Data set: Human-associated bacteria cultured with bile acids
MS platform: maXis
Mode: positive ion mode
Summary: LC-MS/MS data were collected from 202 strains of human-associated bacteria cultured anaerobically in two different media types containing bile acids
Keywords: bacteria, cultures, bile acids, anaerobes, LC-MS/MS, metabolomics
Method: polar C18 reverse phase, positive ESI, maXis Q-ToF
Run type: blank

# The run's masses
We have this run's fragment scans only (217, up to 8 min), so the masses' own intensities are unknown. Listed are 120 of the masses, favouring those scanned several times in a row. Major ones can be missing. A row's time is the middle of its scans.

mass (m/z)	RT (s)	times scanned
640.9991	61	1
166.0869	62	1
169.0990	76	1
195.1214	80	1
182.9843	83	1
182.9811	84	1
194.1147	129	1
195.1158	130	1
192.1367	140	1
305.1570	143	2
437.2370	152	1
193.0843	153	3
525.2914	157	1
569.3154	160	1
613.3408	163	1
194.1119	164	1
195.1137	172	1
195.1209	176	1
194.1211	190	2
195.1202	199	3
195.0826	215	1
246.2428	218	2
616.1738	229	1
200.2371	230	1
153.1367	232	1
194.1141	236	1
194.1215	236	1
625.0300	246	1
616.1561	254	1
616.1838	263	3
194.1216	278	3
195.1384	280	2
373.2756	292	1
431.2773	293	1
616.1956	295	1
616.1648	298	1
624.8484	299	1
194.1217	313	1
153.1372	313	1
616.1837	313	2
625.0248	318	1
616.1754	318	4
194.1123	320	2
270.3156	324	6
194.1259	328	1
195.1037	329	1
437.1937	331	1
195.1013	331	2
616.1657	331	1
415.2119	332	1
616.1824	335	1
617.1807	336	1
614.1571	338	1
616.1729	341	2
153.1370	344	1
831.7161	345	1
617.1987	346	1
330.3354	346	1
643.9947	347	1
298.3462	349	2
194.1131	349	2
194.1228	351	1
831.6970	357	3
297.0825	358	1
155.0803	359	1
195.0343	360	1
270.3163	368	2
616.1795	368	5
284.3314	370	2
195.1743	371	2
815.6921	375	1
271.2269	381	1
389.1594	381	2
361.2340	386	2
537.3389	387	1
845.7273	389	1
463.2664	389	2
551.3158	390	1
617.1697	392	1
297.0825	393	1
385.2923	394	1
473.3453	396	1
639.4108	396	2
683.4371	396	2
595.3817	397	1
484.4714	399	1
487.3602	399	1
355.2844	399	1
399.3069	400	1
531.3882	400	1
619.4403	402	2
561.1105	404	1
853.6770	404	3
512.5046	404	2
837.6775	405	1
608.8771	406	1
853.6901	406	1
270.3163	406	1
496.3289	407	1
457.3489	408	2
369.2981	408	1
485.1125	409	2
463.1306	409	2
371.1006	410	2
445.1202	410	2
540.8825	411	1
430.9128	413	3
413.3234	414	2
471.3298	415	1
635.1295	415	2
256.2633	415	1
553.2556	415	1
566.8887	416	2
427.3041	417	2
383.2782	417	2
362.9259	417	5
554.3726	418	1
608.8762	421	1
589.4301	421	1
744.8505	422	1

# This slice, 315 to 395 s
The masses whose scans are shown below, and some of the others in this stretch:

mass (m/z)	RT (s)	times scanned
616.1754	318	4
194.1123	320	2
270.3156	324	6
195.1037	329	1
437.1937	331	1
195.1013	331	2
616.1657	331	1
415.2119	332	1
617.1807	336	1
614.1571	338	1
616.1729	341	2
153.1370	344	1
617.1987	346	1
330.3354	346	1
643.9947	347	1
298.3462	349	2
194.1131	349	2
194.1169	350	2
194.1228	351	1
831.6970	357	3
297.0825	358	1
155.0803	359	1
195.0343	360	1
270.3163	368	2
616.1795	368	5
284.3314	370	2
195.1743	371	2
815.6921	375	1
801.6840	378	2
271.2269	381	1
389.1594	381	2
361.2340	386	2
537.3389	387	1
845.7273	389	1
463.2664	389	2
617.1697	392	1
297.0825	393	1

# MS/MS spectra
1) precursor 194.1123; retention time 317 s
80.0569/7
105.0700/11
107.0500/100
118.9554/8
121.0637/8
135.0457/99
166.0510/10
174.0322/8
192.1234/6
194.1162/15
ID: Not annotated.

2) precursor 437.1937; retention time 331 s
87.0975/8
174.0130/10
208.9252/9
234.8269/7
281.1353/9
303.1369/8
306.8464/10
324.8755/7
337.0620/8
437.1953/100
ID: Ion formula probably C24H30NaO6+. This scan alone may not settle the call.

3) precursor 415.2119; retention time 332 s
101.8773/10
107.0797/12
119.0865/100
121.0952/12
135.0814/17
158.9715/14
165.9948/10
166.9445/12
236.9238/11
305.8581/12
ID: Ion formula probably C24H31O6+.

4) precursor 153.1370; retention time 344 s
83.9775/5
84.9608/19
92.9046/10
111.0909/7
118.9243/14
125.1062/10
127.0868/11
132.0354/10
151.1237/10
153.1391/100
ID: Mass differences fit C2H4 to 125.1062, C3H6 to 111.0909. Small ions: 111.0909 C6H11N2+.

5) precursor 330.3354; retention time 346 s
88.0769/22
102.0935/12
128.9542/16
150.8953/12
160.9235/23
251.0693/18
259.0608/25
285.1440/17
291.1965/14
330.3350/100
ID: Ion formula probably C20H44NO2+. This scan alone may not settle the call. Some main peaks are unassigned, so the spectrum may be mixed.

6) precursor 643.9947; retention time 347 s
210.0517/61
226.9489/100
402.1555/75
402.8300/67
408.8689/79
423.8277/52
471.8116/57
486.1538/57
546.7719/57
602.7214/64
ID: Likely inorganic or metal-containing ion. (p = 0.65)

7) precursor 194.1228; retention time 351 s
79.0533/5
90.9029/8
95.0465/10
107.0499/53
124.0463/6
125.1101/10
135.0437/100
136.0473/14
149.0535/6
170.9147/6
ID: No annotation.

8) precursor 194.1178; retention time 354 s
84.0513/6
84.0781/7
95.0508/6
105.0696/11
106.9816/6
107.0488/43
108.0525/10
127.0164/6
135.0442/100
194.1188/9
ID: Composition C11H16NO2+; not identified further. This scan alone may not settle the call. (p = 0.98).
Peaks:
105.0696: C8H9+ (loss of C3H7NO2)
107.0488: C7H7O+ (loss of C4H9NO)
135.0442: C8H7O2+ (loss of C3H9N)
194.1188: precursor
Possible structures for C11H16NO2 [M]+ (probability):
(4-carboxyphenyl)methyl-trimethylazanium, C[N+](C)(C)Cc1ccc(C(=O)O)cc1 (0.24)
none of these (0.76)

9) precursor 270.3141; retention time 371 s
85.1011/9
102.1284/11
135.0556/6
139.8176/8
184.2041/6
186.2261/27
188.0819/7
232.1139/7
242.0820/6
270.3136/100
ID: Small ions: 85.1011 C6H13+.

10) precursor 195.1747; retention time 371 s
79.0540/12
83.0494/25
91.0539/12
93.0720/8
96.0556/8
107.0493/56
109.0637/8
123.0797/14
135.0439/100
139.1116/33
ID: Likely formula C13H22O ([M+H]+, ion C13H23O+).

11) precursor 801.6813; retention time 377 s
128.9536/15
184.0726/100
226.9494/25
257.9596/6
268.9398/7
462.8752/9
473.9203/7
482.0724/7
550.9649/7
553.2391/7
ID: Likely formula C46H93N2O6P ([M+H]+, ion C46H94N2O6P+). (p = 0.74). Likely class: Sphingolipids.
Peaks:
184.0726: C5H15NO4P+

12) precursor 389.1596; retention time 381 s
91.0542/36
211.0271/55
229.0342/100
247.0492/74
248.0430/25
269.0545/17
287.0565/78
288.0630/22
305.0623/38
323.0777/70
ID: Small ions: 91.0542 C7H7+.

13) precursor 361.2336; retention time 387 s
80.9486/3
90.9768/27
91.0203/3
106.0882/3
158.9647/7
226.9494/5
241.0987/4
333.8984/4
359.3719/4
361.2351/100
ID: Ion formula probably C20H34NaO4+. This scan alone may not settle the call.

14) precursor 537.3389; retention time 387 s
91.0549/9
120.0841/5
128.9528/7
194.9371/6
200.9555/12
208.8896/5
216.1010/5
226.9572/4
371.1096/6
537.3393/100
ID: Ion formula probably C28H50NaO8+. This scan alone may not settle the call.

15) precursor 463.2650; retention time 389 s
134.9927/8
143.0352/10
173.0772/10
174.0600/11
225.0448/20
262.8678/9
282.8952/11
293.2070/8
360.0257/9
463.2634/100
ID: Ion formula probably C24H40NaO7+. This scan alone may not settle the call.

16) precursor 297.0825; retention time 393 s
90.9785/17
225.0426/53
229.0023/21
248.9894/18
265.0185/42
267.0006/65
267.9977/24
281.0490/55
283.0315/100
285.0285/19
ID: Likely siloxane background ion. This scan alone may not settle the call. (p = 0.93)

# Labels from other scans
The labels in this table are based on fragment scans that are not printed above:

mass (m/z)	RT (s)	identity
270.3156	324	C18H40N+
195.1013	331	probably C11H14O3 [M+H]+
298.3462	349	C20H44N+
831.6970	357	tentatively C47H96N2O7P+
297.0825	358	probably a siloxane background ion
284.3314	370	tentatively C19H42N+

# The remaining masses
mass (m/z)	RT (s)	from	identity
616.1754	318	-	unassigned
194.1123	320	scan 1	unassigned
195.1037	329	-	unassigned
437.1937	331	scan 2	tentatively C24H30NaO6+
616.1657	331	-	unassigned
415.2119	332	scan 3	tentatively C24H31O6+
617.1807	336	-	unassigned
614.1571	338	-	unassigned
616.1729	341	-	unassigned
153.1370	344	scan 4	unassigned
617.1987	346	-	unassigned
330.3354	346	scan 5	tentatively C20H44NO2+ (the spectrum may be mixed)
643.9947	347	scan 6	probably an inorganic or metal-containing ion
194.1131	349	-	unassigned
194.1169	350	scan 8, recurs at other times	probably C11H16NO2+ (perhaps background, or a peak's tail)
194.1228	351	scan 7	unassigned
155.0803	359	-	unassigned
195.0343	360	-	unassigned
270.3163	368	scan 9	unassigned
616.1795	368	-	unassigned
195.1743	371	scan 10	probably C13H22O [M+H]+
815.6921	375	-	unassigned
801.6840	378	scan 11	probably C46H93N2O6P [M+H]+
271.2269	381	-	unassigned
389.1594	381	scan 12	unassigned
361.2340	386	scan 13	tentatively C20H34NaO4+
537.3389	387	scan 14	tentatively C28H50NaO8+
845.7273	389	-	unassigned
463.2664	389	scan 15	tentatively C24H40NaO7+
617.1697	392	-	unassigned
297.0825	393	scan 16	probably a siloxane background ion